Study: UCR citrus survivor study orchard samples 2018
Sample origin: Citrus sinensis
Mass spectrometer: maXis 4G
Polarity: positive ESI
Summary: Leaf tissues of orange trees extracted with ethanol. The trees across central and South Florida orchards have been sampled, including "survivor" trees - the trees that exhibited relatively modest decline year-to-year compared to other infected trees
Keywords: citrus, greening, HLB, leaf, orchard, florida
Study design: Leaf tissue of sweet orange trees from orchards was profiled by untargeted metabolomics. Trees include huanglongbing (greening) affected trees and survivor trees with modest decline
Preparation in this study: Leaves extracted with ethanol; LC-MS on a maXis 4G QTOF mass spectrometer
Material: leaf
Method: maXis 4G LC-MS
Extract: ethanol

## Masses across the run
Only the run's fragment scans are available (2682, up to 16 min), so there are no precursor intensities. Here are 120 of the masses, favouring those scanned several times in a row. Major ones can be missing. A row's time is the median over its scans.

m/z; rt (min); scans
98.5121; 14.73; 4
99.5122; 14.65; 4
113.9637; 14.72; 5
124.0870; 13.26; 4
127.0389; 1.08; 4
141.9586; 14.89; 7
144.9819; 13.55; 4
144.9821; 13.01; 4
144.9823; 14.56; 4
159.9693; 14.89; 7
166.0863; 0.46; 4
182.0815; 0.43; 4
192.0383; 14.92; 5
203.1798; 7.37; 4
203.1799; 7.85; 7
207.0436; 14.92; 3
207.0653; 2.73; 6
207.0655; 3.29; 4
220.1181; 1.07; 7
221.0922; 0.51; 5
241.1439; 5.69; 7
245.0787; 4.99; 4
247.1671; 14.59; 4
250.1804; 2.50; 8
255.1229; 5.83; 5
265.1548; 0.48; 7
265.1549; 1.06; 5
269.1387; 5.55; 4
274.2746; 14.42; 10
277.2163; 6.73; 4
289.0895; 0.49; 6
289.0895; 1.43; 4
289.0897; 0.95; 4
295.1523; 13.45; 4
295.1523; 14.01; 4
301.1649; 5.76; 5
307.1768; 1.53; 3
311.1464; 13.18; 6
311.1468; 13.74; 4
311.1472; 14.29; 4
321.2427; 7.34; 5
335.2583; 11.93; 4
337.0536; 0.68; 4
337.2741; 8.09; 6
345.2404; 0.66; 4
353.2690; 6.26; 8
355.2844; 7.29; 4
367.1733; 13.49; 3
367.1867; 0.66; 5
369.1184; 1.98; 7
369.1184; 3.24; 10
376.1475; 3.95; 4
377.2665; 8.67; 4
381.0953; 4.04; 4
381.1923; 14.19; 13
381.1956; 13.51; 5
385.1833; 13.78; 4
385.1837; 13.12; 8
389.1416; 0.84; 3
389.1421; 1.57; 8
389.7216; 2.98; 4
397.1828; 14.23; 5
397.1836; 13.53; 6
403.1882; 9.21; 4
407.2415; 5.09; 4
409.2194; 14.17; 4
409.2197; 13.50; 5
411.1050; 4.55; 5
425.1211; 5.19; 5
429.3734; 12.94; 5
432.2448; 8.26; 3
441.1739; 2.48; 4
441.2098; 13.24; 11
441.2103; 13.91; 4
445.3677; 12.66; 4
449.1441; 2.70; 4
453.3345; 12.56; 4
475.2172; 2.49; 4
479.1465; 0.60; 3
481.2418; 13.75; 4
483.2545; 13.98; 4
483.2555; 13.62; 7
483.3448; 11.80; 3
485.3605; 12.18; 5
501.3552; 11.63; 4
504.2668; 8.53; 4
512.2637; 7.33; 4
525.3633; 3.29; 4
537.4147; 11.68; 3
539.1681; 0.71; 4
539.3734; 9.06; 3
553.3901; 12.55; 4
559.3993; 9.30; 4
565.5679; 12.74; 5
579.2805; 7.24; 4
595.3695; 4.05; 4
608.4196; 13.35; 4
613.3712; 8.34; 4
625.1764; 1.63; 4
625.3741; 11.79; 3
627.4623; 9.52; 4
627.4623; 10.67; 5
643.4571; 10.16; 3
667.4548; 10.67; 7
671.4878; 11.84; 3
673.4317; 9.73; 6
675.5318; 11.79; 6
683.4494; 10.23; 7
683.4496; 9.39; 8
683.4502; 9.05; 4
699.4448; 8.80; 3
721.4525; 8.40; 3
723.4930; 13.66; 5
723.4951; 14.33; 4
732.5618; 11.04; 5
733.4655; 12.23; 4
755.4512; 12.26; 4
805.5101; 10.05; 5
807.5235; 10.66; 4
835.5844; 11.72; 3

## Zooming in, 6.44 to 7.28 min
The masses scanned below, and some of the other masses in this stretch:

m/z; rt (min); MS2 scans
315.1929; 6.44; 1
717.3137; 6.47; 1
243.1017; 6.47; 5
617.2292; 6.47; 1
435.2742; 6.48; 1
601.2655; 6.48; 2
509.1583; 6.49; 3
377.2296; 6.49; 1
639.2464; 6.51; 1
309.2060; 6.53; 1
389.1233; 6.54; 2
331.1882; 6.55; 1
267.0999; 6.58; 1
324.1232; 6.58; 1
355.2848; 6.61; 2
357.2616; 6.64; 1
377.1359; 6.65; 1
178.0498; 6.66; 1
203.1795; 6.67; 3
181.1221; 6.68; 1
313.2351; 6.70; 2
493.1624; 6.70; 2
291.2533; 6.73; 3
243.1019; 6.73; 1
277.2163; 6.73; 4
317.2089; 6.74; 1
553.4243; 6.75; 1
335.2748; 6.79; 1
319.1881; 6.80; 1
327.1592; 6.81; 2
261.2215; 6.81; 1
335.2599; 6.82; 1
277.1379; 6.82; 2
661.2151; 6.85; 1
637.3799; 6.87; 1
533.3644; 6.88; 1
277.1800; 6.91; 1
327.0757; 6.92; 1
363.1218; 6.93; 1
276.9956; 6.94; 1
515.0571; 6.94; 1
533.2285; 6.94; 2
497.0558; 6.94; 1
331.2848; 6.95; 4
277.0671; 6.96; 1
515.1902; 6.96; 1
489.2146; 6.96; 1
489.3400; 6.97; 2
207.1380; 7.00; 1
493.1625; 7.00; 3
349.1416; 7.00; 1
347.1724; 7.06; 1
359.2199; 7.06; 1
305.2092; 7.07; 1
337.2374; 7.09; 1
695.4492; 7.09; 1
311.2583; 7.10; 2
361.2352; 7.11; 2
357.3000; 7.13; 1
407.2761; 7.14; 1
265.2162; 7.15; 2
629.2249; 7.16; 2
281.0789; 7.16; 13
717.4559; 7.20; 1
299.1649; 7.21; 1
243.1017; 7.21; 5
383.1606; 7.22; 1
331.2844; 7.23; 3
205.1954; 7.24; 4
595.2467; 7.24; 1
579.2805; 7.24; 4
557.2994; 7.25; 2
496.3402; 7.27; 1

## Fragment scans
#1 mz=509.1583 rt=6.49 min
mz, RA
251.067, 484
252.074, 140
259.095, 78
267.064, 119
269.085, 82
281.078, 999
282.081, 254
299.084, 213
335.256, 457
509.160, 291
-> Tentative composition C29H26NaO7+. This scan alone may not settle the call. Confidence 0.73.

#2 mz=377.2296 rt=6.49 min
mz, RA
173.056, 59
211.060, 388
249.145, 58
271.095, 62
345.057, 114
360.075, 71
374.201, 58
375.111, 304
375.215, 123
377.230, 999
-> Peaks explained: 249.145 C13H22NaO3+, 173.056 C9H10NaO2+. Tentative composition C20H34NaO5+.

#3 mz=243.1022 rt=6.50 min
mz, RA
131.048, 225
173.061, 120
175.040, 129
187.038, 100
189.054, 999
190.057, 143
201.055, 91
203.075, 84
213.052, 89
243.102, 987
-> Mass differences fit C5H8 to 175.040. The ion is C15H15O3+. This scan alone may not settle the call. Confidence 0.97.
Candidates, with the chance of each: Meranzin, COc1ccc2ccc(=O)oc2c1CC(O)C(C)(C)O as [M+H-2H2O]+: 13%; Auraptenol, C=C(C)C(O)Cc1c(OC)ccc2ccc(=O)oc12 as [M+H-H2O]+: 8%; none of these: 79%

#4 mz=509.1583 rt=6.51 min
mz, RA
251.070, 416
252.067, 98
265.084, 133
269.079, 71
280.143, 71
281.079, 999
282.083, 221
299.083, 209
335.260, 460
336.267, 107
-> Tentative composition C29H26NaO7+. This scan alone may not settle the call. Confidence 0.71.

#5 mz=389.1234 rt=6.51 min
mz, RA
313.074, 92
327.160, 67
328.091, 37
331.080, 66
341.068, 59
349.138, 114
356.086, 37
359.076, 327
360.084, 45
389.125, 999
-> Likely formula C20H20O8 ([M+H]+, ion C20H21O8+).

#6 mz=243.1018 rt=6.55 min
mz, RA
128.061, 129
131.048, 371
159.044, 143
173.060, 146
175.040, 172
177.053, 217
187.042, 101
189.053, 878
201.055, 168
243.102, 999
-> Mass differences fit C3H6 to 201.055, C5H8 to 175.040. The ion is C15H15O3+. This scan alone may not settle the call.

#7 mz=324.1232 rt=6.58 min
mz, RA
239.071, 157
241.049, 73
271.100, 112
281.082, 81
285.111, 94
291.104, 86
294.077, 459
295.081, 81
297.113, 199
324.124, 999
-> Assigned product ions: 294.077 C17H12NO4+, 285.111 C17H17O4+, 241.049 C14H9O4+, 239.071 C15H11O3+. The ion is C19H18NO4+. Confidence 0.96.

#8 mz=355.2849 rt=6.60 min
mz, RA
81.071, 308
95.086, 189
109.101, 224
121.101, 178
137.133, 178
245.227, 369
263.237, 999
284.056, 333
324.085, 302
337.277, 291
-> Probably MG 18:2, C21H38O4, as [M+H]+.

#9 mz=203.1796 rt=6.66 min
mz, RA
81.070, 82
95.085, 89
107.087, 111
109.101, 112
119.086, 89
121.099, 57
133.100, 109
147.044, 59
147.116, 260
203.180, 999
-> Mass differences fit C4H8 to 147.116. Likely formula C15H24O ([M+H-H2O]+, ion C15H23+). This scan alone may not settle the call. Confidence 0.88.

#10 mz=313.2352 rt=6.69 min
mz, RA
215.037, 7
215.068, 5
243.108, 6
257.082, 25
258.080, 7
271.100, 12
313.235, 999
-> The ion is C16H34NaO4+. Another ion of the same compound would help confirm this.

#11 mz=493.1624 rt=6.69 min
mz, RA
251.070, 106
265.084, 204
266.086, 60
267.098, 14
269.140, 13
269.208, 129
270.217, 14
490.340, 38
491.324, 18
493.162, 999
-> Likely formula C29H26O6 ([M+Na]+, ion C29H26NaO6+). This scan alone may not settle the call. Confidence 0.77.

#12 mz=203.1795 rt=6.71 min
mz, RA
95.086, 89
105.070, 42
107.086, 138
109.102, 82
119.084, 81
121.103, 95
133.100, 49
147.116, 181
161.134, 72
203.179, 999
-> Mass differences fit C4H8 to 147.116. Likely formula C15H24O ([M+H-H2O]+, ion C15H23+). This scan alone may not settle the call. Confidence 0.90.
Candidates for C15H24O [M+H-H2O]+, with the chance of each: CC1CCCC2(C)CC=C(C(C)(C)O)C=C12: 7%; Cyperol, C=C(C)C1CCC2(C)CCC(O)C(C)=C2C1: 3%; none of these: 90%

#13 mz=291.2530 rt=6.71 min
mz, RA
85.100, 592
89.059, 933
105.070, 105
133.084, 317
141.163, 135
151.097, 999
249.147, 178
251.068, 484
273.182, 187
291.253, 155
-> Likely formula C16H34O4 ([M+H]+, ion C16H35O4+). Confidence 0.94. Class: Organooxygen compounds.
Candidates for C16H34O4 [M+H]+, with the chance of each: 2-[2-(2-decoxyethoxy)ethoxy]ethanol, CCCCCCCCCCOCCOCCOCCO: 15%; none of these: 85%

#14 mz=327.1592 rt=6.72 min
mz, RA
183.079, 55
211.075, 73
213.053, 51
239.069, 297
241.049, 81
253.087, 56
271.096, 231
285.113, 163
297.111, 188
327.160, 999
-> Mass differences fit C3H6 to 285.113, C4H8 to 271.096. Fragment formulas: 297.111 C18H17O4+, 285.113 C17H17O4+, 271.096 C16H15O4+, 241.049 C14H9O4+, 211.075 C14H11O2+, 183.079 C13H11O+. Likely formula C20H22O4 ([M+H]+, ion C20H23O4+). Confidence 0.99.
Candidates for C20H22O4 [M+H]+, with the chance of each: Dentatin, C=CC(C)(C)c1c2c(c(OC)c3ccc(=O)oc13)C=CC(C)(C)O2: 29%; C=CC(C)(C)c1c(OC)c2c(c3ccc(=O)oc13)OC(C)(C)C=C2: 17%; none of these: 54%

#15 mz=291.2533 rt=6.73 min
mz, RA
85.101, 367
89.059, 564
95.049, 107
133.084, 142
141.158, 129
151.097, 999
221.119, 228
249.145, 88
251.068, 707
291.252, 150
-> Assigned ions: 151.097 C6H15O4+, 85.101 C6H13+. Likely formula C16H34O4 ([M+H]+, ion C16H35O4+). Confidence 0.89.
Candidates for C16H34O4 [M+H]+, with the chance of each: 2-[2-(2-decoxyethoxy)ethoxy]ethanol, CCCCCCCCCCOCCOCCOCCO: 38%; none of these: 62%

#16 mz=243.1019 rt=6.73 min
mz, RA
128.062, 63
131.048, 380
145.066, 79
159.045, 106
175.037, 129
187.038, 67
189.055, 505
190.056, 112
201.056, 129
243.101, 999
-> Mass differences fit C3H6 to 201.056. Likely formula C15H16O4 ([M+H-H2O]+, ion C15H15O3+). Confidence 0.76. Class: Coumarins and derivatives. This scan alone may not settle the call.
Candidates for C15H16O4 [M+H-H2O]+, with the chance of each: Auraptenol, C=C(C)C(O)Cc1c(OC)ccc2ccc(=O)oc12: 13%; Micromarin F, COc1ccc2ccc(=O)oc2c1CC=C(C)CO: 3%; none of these: 84%

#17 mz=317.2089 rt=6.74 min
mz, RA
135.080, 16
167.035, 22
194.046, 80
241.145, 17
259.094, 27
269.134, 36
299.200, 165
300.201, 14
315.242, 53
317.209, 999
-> By mass alone: 135.080 C9H11O+. No confident formula. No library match.

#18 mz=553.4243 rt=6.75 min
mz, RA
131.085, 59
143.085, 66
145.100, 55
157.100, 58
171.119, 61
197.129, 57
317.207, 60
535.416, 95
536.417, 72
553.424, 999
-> Tentative composition C36H57O4+.

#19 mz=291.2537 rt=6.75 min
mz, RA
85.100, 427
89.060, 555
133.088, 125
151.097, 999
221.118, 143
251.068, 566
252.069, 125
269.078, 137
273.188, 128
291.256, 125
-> Likely formula C16H34O4 ([M+H]+, ion C16H35O4+). This scan alone may not settle the call. Confidence 0.73.
Candidates for C16H34O4 [M+H]+, with the chance of each: 2-[2-(2-decoxyethoxy)ethoxy]ethanol, CCCCCCCCCCOCCOCCOCCO: 27%; 2-[2-[2-(2-methylnonoxy)ethoxy]ethoxy]ethanol, CCCCCCCC(C)COCCOCCOCCO: 3%; 2-[2-[2-(3-methylnonoxy)ethoxy]ethoxy]ethanol, CCCCCCC(C)CCOCCOCCOCCO: 3%; none of these: 67%

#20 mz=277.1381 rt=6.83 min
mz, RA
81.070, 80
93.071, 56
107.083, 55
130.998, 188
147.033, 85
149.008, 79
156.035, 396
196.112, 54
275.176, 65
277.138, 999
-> By mass alone: 81.070 C6H9+. No confident formula. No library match.

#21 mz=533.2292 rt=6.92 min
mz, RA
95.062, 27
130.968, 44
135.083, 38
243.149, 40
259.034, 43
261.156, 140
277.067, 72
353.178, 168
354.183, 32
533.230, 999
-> No confident formula. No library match.

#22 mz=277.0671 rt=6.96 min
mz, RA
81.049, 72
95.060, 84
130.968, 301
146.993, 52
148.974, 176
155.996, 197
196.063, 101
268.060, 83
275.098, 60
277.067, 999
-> No confident formula. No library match.

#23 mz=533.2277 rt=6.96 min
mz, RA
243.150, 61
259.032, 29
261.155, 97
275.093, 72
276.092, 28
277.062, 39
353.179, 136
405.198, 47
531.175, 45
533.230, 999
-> Candidate ion formulas, none certain: C22H37N4O9S+ 0.12. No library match.

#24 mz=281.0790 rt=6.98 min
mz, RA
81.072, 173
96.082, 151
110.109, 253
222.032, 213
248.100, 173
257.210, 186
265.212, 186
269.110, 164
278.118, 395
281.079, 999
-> Tentative composition C15H14NaO4+. This scan alone may not settle the call. Some main peaks are unassigned, so the spectrum may be mixed.

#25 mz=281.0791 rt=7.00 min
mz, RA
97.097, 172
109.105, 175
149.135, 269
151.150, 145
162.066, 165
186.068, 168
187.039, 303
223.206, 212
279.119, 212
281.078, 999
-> Tentative composition C15H14NaO4+. This scan alone may not settle the call. Some main peaks are unassigned, so the spectrum may be mixed.

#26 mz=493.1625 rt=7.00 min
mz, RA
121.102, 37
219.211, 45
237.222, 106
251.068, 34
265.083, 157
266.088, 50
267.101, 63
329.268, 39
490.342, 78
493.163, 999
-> Tentative composition C29H26NaO6+. This scan alone may not settle the call.

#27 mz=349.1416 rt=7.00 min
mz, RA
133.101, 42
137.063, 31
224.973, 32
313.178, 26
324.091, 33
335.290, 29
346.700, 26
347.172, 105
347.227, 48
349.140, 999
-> Tentative composition C20H22NaO4+. This scan alone may not settle the call.

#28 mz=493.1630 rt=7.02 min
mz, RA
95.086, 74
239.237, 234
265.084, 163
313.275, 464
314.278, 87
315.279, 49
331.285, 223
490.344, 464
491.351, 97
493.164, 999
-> Tentative composition C29H26NaO6+. This scan alone may not settle the call. Some main peaks are unassigned, so the spectrum may be mixed.

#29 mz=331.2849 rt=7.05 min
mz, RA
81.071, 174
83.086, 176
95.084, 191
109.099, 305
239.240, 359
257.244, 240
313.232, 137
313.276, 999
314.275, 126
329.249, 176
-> Fragments: 83.086 C6H11+, 81.071 C6H9+. The ion is C19H39O4+. Some main peaks are unassigned, so the spectrum may be mixed.

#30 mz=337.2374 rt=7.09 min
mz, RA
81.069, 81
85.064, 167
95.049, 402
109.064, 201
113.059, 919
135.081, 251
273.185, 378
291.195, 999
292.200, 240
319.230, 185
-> Fragment formulas: 291.195 C18H27O3+, 273.185 C18H25O2+, 135.081 C9H11O+, 113.059 C6H9O2+, 109.064 C7H9O+, 95.049 C6H7O+. The ion is C20H33O4+. Confidence 0.99.

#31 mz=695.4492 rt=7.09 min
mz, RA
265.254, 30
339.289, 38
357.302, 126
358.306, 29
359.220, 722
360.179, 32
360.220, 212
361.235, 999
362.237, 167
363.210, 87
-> Tentative composition C40H64NaO8+. Confidence 0.81.

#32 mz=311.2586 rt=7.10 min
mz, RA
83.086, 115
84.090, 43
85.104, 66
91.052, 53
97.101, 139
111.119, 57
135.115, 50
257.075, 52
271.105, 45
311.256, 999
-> By mass alone: 97.101 C7H13+. No confident formula. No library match.

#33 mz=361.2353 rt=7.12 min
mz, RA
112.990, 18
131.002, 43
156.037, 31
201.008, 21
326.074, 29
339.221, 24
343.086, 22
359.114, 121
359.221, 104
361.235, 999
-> Tentative composition C20H34NaO4+. This scan alone may not settle the call.

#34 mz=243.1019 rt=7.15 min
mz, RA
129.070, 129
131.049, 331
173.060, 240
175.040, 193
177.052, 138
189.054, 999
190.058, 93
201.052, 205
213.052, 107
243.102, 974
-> The ion is C15H15O3+. This scan alone may not settle the call. Confidence 0.98.
Candidates for C15H16O4 [M+H-H2O]+, with the chance of each: Auraptenol, C=C(C)C(O)Cc1c(OC)ccc2ccc(=O)oc12: 28%; Micromarin F, COc1ccc2ccc(=O)oc2c1CC=C(C)CO: 3%; none of these: 69%

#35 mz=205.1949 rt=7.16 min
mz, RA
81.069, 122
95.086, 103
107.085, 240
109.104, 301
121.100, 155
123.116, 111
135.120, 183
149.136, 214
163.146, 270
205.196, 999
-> Fragment formulas: 123.116 C9H15+, 107.085 C8H11+, 95.086 C7H11+, 81.069 C6H9+. The ion is C15H25+.

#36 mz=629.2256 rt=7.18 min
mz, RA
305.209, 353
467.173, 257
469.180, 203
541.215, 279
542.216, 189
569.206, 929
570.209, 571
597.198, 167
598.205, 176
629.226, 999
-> Mass differences fit CH4O to 597.198, C6H10O5 to 467.173. No confident formula. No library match.

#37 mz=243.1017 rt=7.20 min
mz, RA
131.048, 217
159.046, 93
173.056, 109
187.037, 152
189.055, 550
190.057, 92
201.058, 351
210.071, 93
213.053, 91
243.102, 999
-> The ion is C15H15O3+. This scan alone may not settle the call.

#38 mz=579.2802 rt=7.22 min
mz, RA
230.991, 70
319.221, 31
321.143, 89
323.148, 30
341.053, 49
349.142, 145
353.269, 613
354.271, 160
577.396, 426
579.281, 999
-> Tentative composition C25H48NaO11S+. This scan alone may not settle the call.

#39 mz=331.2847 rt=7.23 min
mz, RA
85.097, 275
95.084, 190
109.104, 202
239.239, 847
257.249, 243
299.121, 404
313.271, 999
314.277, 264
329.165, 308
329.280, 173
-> The ion is C19H39O4+. Some main peaks are unassigned, so the spectrum may be mixed.

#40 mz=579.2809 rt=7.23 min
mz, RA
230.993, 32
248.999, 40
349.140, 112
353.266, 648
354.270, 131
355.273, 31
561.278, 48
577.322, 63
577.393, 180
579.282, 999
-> Tentatively the lipid SQMG 16:0 (C25H48O11S, [M+Na]+). This scan alone may not settle the call. Confidence 0.69.

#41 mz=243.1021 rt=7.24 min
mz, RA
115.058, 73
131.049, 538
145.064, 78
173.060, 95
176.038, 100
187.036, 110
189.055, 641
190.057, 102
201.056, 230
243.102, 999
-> Mass differences fit C3H6 to 201.056. The ion is C15H15O3+. This scan alone may not settle the call. Confidence 0.98.
Candidates, with the chance of each: Auraptenol, C=C(C)C(O)Cc1c(OC)ccc2ccc(=O)oc12 as [M+H-H2O]+: 19%; 8-(2,3-dihydroxypentyl)-7-methoxychromen-2-one, CCC(O)C(O)Cc1c(OC)ccc2ccc(=O)oc12 as [M+H-2H2O]+: 3%; none of these: 78%

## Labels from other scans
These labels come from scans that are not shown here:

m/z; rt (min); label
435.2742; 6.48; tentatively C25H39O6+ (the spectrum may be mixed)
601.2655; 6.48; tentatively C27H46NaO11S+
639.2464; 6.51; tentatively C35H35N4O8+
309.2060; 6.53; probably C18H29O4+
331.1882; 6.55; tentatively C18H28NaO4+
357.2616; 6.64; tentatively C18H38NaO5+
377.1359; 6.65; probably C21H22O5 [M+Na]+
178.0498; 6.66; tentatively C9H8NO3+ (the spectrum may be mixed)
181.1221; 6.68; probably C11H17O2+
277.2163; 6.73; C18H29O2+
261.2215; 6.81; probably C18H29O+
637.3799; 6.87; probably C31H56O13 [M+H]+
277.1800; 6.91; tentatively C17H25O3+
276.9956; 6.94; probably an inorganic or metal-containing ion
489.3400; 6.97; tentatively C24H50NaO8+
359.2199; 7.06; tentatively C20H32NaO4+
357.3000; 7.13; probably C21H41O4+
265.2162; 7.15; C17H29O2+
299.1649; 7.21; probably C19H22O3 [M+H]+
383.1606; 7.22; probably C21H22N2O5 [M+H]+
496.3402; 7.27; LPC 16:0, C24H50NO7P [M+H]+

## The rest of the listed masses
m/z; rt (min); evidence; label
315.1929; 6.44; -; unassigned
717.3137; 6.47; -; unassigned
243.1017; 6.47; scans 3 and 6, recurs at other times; probably C15H15O3+ (perhaps background, or a peak's tail)
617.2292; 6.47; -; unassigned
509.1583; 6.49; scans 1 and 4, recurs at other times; tentatively C29H26NaO7+ (perhaps background, or a peak's tail)
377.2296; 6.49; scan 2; tentatively C20H34NaO5+
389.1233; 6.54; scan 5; probably C20H20O8 [M+H]+
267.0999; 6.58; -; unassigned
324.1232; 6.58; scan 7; C19H18NO4+
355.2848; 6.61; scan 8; likely MG 18:2, C21H38O4 [M+H]+
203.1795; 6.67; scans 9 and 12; probably C15H24O [M+H-H2O]+
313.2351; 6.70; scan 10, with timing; probably [M+Na]+ of the molecule that gives 291.2533 (C16H34O4)
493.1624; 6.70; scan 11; probably C29H26O6 [M+Na]+
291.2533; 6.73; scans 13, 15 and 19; probably C16H34O4 [M+H]+
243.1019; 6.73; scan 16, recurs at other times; probably C15H16O4 [M+H-H2O]+ (perhaps background, or a peak's tail)
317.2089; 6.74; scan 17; unassigned
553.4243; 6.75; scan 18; tentatively C36H57O4+
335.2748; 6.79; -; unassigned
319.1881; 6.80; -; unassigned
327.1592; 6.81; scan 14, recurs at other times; probably C20H22O4 [M+H]+ (perhaps background, or a peak's tail)
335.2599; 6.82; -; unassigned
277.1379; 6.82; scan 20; unassigned
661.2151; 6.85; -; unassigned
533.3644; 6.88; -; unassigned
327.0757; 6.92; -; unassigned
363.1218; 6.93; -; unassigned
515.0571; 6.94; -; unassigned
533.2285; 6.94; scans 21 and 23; unassigned
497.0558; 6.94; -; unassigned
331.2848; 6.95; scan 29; probably C19H39O4+ (the spectrum may be mixed)
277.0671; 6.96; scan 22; unassigned
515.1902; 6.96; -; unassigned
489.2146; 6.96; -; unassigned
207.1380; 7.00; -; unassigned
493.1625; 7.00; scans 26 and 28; tentatively C29H26NaO6+
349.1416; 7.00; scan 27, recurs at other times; tentatively C20H22NaO4+ (perhaps background, or a peak's tail)
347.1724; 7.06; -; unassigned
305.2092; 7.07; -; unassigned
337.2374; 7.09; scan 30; C20H33O4+
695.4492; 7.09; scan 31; tentatively C40H64NaO8+
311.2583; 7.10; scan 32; unassigned
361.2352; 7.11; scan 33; tentatively C20H34NaO4+
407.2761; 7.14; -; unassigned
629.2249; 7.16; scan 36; unassigned
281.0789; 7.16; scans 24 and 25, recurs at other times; tentatively C15H14NaO4+ (the spectrum may be mixed) (perhaps background, or a peak's tail)
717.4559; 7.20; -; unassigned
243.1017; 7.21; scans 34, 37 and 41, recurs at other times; probably C15H15O3+ (perhaps background, or a peak's tail)
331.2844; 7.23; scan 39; probably C19H39O4+ (the spectrum may be mixed)
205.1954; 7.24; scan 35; probably C15H25+
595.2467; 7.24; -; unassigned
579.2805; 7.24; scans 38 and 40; tentatively SQMG 16:0, C25H48O11S [M+Na]+
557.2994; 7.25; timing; probably [M+H]+ of the molecule that gives 579.2805 (tentatively SQMG 16:0)

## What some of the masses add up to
- At 6.73 min, 2 masses probably come from one molecule, C16H34O4: 291.2533 [M+H]+ and 313.2351 [M+Na]+.
- At 7.24 min, 2 masses probably come from one molecule, tentatively SQMG 16:0 (C25H48O11S): 579.2805 [M+Na]+ and 557.2994 [M+H]+.